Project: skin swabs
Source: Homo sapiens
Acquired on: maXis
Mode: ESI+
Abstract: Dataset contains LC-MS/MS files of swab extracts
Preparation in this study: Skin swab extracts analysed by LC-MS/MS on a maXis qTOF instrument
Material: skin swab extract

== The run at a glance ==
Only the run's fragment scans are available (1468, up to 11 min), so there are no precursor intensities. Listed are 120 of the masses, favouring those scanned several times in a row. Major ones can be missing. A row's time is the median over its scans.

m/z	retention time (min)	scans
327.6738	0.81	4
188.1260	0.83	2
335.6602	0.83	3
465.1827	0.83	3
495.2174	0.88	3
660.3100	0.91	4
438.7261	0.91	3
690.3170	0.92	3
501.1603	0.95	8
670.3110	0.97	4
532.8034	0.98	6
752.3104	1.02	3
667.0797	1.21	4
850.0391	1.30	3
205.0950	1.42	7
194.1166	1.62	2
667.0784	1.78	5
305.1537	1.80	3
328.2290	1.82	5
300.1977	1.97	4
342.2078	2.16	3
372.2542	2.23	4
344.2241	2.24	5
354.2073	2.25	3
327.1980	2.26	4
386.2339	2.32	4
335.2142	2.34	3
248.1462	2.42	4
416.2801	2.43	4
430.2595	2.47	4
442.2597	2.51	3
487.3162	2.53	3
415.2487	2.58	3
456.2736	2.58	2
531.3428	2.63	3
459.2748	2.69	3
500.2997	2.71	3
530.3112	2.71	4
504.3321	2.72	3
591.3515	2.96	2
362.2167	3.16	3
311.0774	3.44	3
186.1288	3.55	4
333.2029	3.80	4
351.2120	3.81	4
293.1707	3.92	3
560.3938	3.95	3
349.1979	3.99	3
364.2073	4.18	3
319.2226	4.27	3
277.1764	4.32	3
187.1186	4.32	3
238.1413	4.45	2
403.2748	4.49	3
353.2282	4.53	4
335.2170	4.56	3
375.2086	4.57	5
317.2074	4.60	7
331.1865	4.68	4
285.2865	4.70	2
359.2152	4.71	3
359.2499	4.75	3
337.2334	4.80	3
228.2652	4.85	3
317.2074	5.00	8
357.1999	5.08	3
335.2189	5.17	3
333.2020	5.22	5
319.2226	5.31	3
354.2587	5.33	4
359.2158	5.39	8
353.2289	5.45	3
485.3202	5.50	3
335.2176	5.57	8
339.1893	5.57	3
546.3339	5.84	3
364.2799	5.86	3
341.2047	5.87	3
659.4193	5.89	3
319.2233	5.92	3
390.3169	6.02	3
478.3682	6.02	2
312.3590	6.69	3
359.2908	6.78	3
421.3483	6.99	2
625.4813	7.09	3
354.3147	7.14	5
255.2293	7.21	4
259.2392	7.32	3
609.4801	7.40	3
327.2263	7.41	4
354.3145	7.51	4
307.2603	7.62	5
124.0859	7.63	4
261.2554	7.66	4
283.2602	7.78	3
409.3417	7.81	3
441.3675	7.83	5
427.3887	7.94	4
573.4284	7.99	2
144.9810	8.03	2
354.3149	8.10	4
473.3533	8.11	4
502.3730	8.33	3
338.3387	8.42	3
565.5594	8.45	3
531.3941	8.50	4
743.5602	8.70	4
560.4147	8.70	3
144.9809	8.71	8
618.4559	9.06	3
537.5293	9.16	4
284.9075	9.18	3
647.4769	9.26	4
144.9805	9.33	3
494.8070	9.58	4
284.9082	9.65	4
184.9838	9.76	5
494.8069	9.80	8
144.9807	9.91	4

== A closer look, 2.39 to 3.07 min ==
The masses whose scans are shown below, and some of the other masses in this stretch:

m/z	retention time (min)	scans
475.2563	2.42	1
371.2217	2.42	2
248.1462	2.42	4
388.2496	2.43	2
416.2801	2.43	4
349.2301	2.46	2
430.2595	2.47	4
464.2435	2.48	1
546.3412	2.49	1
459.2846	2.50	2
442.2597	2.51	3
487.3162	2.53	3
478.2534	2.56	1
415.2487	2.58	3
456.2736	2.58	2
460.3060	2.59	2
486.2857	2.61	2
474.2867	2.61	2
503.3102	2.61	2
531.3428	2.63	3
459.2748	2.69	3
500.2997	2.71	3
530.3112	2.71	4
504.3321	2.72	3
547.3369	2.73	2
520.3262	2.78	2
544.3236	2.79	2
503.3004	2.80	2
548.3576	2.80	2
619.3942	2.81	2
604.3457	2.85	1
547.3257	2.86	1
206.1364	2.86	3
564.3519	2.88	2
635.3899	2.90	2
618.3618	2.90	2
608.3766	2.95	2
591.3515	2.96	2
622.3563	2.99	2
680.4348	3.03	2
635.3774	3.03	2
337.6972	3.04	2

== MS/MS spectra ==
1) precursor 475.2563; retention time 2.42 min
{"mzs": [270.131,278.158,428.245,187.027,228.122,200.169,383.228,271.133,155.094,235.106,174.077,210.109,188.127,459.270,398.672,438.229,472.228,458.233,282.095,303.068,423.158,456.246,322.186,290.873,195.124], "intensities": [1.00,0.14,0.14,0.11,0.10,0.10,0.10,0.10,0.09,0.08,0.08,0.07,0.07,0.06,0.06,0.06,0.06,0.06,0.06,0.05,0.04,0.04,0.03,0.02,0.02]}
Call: Ranked ion formulas (unconfirmed): C24H35N4O6+, score 0.18. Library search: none.

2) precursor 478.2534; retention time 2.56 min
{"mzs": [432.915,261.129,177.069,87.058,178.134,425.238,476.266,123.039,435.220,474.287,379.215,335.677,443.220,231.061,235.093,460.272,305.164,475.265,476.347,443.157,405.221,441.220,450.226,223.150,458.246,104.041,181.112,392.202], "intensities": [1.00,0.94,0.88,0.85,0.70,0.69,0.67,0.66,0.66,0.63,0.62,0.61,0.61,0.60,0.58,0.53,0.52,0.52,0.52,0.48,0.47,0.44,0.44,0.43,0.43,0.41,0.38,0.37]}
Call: Precursor loses HF to 458.246, C2H4 to 450.226. No formula scored well. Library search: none.

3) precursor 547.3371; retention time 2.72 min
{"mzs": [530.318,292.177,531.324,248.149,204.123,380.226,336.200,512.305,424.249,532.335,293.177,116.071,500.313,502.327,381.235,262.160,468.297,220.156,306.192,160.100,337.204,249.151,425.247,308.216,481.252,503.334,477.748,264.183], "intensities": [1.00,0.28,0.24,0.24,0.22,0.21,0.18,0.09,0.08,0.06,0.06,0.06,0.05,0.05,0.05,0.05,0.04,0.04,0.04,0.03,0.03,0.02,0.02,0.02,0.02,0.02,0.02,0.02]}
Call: Ion formula probably C24H51O13+. A better scan would help confirm this.

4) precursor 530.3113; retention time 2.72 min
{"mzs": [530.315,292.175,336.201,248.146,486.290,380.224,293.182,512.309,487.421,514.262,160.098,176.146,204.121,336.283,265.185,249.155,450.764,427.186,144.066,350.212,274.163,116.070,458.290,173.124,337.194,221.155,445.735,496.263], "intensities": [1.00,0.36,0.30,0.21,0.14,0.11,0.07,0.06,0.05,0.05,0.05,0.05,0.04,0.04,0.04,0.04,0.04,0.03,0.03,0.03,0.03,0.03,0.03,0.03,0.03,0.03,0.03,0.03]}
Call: Small ions: 116.070 C5H10NO2+. Ranked ion formulas (unconfirmed): C27H48NO7S+, score 0.24. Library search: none.

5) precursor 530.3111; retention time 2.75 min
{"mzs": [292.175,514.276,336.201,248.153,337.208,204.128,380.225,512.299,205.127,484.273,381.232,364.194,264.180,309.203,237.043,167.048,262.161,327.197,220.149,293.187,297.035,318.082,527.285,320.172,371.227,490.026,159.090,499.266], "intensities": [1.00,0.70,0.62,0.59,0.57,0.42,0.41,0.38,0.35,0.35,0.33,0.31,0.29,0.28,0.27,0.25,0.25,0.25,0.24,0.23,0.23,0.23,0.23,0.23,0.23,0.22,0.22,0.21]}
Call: Precursor loses H2O to 512.299, CH5N to 499.266, C2H6O to 484.273. No formula scored well. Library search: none.

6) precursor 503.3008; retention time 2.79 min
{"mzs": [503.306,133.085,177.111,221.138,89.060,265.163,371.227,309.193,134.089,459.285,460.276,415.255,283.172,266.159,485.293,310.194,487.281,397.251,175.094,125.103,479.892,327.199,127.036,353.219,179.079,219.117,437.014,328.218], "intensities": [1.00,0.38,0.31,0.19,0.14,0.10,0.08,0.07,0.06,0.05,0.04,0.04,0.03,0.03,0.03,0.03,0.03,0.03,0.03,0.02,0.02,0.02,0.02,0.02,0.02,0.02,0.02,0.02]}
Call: Likely undecaethylene glycol, OCCOCCOCCOCCOCCOCCOCCOCCOCCOCCOCCO (C22H46O12, [M+H]+). Class: Organooxygen compounds.
Possible structures for C22H46O12 [M+H]+ (probability):
- undecaethylene glycol, OCCOCCOCCOCCOCCOCCOCCOCCOCCOCCOCCO 0.83
- none of these 0.17
Peak formulas, by exact mass:
- 89.060 = C4H9O2+ from *CCOCCO
- 133.085 = C6H13O3+ from *CCOCCOCCO
- 177.111 = C8H17O4+ from *CCOCCOCCOCCO
- 219.117 = C17H15+
- 221.138 = C10H21O5+ from *CCOCCOCCOCCOCCO
- 265.163 = C12H25O6+ from *CCOCCOCCOCCOCCOCCO
- 283.172 = C12H27O7+ from *OCCOCCOCCOCCOCCOCCO
- 309.193 = C14H29O7+ from *CCOCCOCCOCCOCCOCCOCCO
- 327.199 = C14H31O8+ from *OCCOCCOCCOCCOCCOCCOCCO
- 353.219 = C16H33O8+ from *CCOCCOCCOCCOCCOCCOCCOCCO
- 371.227 = C16H35O9+ from *OCCOCCOCCOCCOCCOCCOCCOCCO
- 415.255 = C18H39O10+ from *OCCOCCOCCOCCOCCOCCOCCOCCOCCO
- 459.285 = C20H43O11+ (C2H4O lost)
- 485.293 = C22H45O11+ (H2O lost)
- 503.306 = C22H47O12+ precursor

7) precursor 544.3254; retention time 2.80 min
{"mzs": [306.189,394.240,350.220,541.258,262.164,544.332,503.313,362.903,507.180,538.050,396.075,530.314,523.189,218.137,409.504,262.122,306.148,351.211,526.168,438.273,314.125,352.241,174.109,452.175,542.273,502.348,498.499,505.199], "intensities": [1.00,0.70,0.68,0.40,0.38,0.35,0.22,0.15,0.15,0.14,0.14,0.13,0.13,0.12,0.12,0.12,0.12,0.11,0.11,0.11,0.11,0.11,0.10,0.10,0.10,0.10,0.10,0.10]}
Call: Ion formula probably C24H50NO12+. Another ion of the same compound would help confirm this.
Peak formulas, by exact mass:
- 218.137 = C10H20NO4+
- 262.122 = C18H16NO+
- 262.164 = C12H24NO5+
- 306.189 = C14H28NO6+
- 350.220 = C16H32NO7+
- 394.240 = C18H36NO8+
- 438.273 = C20H40NO9+
- 530.314 = C23H48NO12+ (CH2 lost)
- 544.332 = C24H50NO12+ precursor

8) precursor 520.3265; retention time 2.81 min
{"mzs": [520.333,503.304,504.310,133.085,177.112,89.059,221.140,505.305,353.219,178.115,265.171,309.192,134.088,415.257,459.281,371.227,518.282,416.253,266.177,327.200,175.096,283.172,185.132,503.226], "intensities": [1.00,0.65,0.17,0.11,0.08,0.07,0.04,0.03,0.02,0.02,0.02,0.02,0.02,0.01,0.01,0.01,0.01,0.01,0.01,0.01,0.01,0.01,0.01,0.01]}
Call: Appears at about the same time as scan 6, and the two masses fit one molecule, C22H46O12, as [M+H]+ there and [M+NH4]+ here. The ion is then C22H50NO12+.
Peak formulas, by exact mass:
- 89.059 = C4H9O2+
- 133.085 = C6H13O3+
- 177.112 = C8H17O4+
- 221.140 = C10H21O5+
- 503.304 = C22H47O12+ (NH3 lost)
- 520.333 = C22H50NO12+ precursor

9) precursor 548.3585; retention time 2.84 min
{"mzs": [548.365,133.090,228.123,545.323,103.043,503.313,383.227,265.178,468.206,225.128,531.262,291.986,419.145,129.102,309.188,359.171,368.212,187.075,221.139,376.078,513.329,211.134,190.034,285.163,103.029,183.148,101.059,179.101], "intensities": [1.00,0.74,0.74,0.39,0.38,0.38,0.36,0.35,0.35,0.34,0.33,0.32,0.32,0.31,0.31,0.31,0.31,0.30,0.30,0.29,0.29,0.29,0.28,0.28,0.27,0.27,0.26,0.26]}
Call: Ion formula probably C24H54NO12+. A better scan would help confirm this.

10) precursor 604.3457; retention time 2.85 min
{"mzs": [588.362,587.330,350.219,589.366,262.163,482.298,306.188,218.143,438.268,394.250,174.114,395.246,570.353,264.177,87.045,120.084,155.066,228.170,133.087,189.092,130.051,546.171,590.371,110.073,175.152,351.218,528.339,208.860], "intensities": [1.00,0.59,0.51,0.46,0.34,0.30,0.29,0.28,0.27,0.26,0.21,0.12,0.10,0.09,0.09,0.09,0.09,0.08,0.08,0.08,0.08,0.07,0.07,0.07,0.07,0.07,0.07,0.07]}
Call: Ion formula probably C26H54NO14+. A better scan would help confirm this.
Peak formulas, by exact mass:
- 87.045 = C4H7O2+
- 133.087 = C6H13O3+
- 174.114 = C8H16NO3+
- 189.092 = C12H13O2+
- 262.163 = C12H24NO5+
- 264.177 = C19H22N+
- 350.219 = C16H32NO7+
- 438.268 = C20H40NO9+
- 482.298 = C22H44NO10+
- 528.339 = C24H50NO11+ (C2H4O3 lost)
- 587.330 = C26H51O14+ (NH3 lost)

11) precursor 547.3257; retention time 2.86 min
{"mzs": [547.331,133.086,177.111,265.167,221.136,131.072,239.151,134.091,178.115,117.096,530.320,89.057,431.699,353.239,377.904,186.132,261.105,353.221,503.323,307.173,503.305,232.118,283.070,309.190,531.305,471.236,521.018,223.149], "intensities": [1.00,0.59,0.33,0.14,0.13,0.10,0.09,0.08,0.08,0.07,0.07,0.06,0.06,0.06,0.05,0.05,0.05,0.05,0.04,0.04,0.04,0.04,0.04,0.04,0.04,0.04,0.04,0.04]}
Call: Likely dodecaethylene glycol, OCCOCCOCCOCCOCCOCCOCCOCCOCCOCCOCCOCCO (C24H50O13, [M+H]+).
Possible structures for C24H50O13 [M+H]+ (probability):
- dodecaethylene glycol, OCCOCCOCCOCCOCCOCCOCCOCCOCCOCCOCCOCCO 0.79
- none of these 0.21
Peak formulas, by exact mass:
- 131.072 = C6H11O3+
- 133.086 = C6H13O3+ from *CCOCCOCCO
- 177.111 = C8H17O4+ from *CCOCCOCCOCCO
- 221.136 = C10H21O5+ from *CCOCCOCCOCCOCCO
- 223.149 = C17H19+
- 239.151 = C10H23O6+ from *OCCOCCOCCOCCOCCO
- 265.167 = C12H25O6+ from *CCOCCOCCOCCOCCOCCO
- 309.190 = C14H29O7+ from *CCOCCOCCOCCOCCOCCOCCO
- 353.221 = C16H33O8+ from *CCOCCOCCOCCOCCOCCOCCOCCO
- 503.305 = C22H47O12+ (C2H4O lost)
- 531.305 = C23H47O13+ (CH4 lost)
- 547.331 = C24H51O13+ precursor

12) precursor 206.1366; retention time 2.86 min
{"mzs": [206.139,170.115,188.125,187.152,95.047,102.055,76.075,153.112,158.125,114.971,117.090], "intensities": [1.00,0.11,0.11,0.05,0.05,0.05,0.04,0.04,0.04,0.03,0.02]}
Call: Ion formula C9H20NO4+; adduct and structure open. A better scan would help confirm this.

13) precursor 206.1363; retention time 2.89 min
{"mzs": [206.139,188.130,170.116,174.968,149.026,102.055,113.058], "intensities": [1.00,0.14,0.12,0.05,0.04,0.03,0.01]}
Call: Likely Dexpanthenol, CC(C)(CO)C(O)C(=O)NCCCO (C9H19NO4, [M+H]+).
Possible structures for C9H19NO4 [M+H]+ (probability):
- Dexpanthenol, CC(C)(CO)C(O)C(=O)NCCCO 0.90
- none of these 0.10
Peak formulas, by exact mass:
- 102.055 = C4H8NO2+ from *C(=O)NCCCO
- 113.058 = C6H9O2+
- 170.116 = C9H16NO2+ (2 H2O lost)
- 188.130 = C9H18NO3+ (H2O lost)
- 206.139 = C9H20NO4+ precursor

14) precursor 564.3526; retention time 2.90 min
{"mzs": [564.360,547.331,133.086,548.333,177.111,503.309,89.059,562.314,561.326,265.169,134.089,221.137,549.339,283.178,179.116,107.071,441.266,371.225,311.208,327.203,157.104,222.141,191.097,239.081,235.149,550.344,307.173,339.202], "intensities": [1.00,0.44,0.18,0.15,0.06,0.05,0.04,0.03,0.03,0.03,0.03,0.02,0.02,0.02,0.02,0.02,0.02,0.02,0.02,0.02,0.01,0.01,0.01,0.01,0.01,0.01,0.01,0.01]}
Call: Elutes with scan 11, and together they fit one molecule, C24H50O13, as [M+H]+ there and [M+NH4]+ here. Likely dodecaethylene glycol, OCCOCCOCCOCCOCCOCCOCCOCCOCCOCCOCCOCCO (C24H50O13, [M+NH4]+).
Possible structures for C24H50O13 [M+NH4]+ (probability):
- dodecaethylene glycol, OCCOCCOCCOCCOCCOCCOCCOCCOCCOCCOCCOCCO 0.80
- none of these 0.20
Peak formulas, by exact mass:
- 89.059 = C4H9O2+ from *CCOCCO
- 133.086 = C6H13O3+ from *CCOCCOCCO
- 177.111 = C8H17O4+ from *CCOCCOCCOCCO
- 221.137 = C10H21O5+ from *CCOCCOCCOCCOCCO
- 503.309 = C22H47O12+ from *OCCOCCOCCOCCOCCOCCOCCOCCOCCOCCOCCO
- 547.331 = C24H51O13+ (NH3 lost)
- 564.360 = C24H54NO13+ precursor

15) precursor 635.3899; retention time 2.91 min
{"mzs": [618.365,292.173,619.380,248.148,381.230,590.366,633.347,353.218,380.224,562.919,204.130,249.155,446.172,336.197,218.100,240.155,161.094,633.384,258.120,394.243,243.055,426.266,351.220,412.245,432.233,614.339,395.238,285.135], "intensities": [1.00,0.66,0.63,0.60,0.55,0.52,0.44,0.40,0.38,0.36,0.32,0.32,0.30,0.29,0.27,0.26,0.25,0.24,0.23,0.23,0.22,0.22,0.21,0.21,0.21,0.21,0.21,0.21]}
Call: Ion formula probably C28H59O15+. A better scan would help confirm this. Some main peaks are unassigned, so the spectrum may be mixed.

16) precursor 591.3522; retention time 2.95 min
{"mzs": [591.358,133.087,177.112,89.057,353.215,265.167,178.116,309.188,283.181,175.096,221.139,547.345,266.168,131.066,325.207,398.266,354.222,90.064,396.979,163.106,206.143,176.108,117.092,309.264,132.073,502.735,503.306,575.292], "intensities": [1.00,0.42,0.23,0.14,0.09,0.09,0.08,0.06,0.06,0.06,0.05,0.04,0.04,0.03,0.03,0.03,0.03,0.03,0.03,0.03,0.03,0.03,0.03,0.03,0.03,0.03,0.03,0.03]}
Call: Likely HO-PEG13-OH, OCCOCCOCCOCCOCCOCCOCCOCCOCCOCCOCCOCCOCCO (C26H54O14, [M+H]+).
Possible structures for C26H54O14 [M+H]+ (probability):
- HO-PEG13-OH, OCCOCCOCCOCCOCCOCCOCCOCCOCCOCCOCCOCCOCCO 0.83
- none of these 0.17
Peak formulas, by exact mass:
- 117.092 = C6H13O2+
- 133.087 = C6H13O3+ from *CCOCCOCCO
- 175.096 = C8H15O4+
- 177.112 = C8H17O4+ from *CCOCCOCCOCCO
- 221.139 = C10H21O5+ from *CCOCCOCCOCCOCCO
- 265.167 = C12H25O6+ from *CCOCCOCCOCCOCCOCCO
- 353.215 = C16H33O8+ from *CCOCCOCCOCCOCCOCCOCCOCCO
- 503.306 = C22H47O12+ from *OCCOCCOCCOCCOCCOCCOCCOCCOCCOCCOCCO
- 591.358 = C26H55O14+ precursor

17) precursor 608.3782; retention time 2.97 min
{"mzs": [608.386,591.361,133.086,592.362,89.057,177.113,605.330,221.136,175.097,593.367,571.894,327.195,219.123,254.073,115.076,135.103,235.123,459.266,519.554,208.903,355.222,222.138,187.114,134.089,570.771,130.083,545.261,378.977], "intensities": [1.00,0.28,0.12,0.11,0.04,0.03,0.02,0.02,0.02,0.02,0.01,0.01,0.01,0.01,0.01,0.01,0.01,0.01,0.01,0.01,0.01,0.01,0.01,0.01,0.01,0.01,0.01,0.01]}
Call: Elutes with scan 16, and the two masses fit one molecule, C26H54O14, as [M+H]+ there and [M+NH4]+ here. [M+NH4]+ of C26H54O14: HO-PEG13-OH, OCCOCCOCCOCCOCCOCCOCCOCCOCCOCCOCCOCCOCCO. A better scan would help confirm this.
Possible structures for C26H54O14 [M+NH4]+ (probability):
- HO-PEG13-OH, OCCOCCOCCOCCOCCOCCOCCOCCOCCOCCOCCOCCOCCO 0.91
- none of these 0.09
Peak formulas, by exact mass:
- 133.086 = C6H13O3+ from *CCOCCOCCO
- 175.097 = C8H15O4+
- 177.113 = C8H17O4+ from *CCOCCOCCOCCO
- 219.123 = C10H19O5+
- 221.136 = C10H21O5+ from *CCOCCOCCOCCOCCO
- 327.195 = C21H27O3+
- 591.361 = C26H55O14+ (NH3 lost)
- 608.386 = C26H58NO14+ precursor

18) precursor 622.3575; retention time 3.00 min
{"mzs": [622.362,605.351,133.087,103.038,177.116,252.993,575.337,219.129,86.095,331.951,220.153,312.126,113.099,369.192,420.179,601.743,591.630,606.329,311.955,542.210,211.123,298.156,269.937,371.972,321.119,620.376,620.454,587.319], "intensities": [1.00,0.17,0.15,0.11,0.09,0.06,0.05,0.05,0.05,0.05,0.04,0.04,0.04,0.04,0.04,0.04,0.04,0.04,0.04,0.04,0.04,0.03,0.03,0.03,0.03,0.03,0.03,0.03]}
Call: Precursor loses H2O + NH3 to 587.319. Small ions: 103.038 C4H7O3+, 86.095 C5H12N+. No formula scored well. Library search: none.

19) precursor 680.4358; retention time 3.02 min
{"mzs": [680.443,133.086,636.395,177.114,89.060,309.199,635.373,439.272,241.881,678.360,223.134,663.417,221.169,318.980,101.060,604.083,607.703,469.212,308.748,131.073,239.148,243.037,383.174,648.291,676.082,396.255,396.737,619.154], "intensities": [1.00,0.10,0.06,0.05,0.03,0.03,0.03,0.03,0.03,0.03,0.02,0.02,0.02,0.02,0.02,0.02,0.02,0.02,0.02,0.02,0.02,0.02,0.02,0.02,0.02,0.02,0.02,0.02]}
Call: Precursor loses C2H7N to 635.373. Small ions: 89.060 C4H9O2+. No formula scored well. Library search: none.

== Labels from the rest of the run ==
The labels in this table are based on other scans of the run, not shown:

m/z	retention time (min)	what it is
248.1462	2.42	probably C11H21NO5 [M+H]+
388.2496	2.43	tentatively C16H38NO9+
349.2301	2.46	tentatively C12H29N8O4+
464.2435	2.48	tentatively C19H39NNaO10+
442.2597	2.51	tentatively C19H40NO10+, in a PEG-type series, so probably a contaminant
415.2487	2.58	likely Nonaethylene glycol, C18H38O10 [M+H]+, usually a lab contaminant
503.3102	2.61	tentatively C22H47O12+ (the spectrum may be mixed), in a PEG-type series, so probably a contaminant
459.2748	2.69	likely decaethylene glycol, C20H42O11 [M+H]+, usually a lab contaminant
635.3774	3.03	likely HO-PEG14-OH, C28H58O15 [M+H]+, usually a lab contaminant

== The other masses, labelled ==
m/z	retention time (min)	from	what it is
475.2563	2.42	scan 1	not assigned
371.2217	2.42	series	likely an ethoxylated polymer, in a series with steps of C2H4O
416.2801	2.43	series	likely an ethoxylated polymer, in a series with steps of C2H4O
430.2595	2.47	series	likely an ethoxylated polymer, in a series with steps of C2H4O
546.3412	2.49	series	likely an ethoxylated polymer, in a series with steps of C2H4O
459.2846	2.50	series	likely an ethoxylated polymer, in a series with steps of C2H4O
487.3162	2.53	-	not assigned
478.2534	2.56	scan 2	not assigned
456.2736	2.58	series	likely an ethoxylated polymer, in a series with steps of C2H4O
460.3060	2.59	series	likely an ethoxylated polymer, in a series with steps of C2H4O
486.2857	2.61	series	likely an ethoxylated polymer, in a series with steps of C2H4O
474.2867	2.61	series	likely an ethoxylated polymer, in a series with steps of C2H4O
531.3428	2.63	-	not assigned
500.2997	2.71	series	likely an ethoxylated polymer, in a series with steps of C2H4O
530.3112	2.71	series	likely an ethoxylated polymer, in a series with steps of C2H4O
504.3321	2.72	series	likely an ethoxylated polymer, in a series with steps of C2H4O
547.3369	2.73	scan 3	tentatively C24H51O13+, in a PEG-type series, so probably a contaminant
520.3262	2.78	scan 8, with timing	probably [M+NH4]+ of the molecule that gives 503.3004 (likely undecaethylene glycol), usually a lab contaminant
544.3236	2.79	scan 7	tentatively C24H50NO12+, in a PEG-type series, so probably a contaminant
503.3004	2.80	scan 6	likely undecaethylene glycol, C22H46O12 [M+H]+, usually a lab contaminant
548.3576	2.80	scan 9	tentatively C24H54NO12+, in a PEG-type series, so probably a contaminant
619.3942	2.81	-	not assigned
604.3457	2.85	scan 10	tentatively C26H54NO14+
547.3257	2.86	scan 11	likely dodecaethylene glycol, C24H50O13 [M+H]+, usually a lab contaminant
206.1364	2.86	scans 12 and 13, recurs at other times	likely Dexpanthenol, C9H19NO4 [M+H]+ (perhaps background, or a peak's tail)
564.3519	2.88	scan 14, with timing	probably [M+NH4]+ of the molecule that gives 547.3257 (likely dodecaethylene glycol), usually a lab contaminant
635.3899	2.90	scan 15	tentatively C28H59O15+ (the spectrum may be mixed), in a PEG-type series, so probably a contaminant
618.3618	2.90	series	likely an ethoxylated polymer, in a series with steps of C2H4O
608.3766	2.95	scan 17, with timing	probably [M+NH4]+ of the molecule that gives 591.3515 (likely HO-PEG13-OH), usually a lab contaminant
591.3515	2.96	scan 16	likely HO-PEG13-OH, C26H54O14 [M+H]+, usually a lab contaminant
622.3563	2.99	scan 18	not assigned
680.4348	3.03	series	likely an ethoxylated polymer, in a series with steps of C2H4O
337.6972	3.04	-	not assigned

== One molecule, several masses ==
- At 2.80 min, 2 masses probably come from one molecule, likely undecaethylene glycol (C22H46O12), usually a lab contaminant: 503.3004 [M+H]+ and 520.3262 [M+NH4]+.
- At 2.86 min, 2 masses probably come from one molecule, likely dodecaethylene glycol (C24H50O13), usually a lab contaminant: 547.3257 [M+H]+ and 564.3519 [M+NH4]+.
- At 2.96 min, 2 masses probably come from one molecule, likely HO-PEG13-OH (C26H54O14), usually a lab contaminant: 591.3515 [M+H]+ and 608.3766 [M+NH4]+.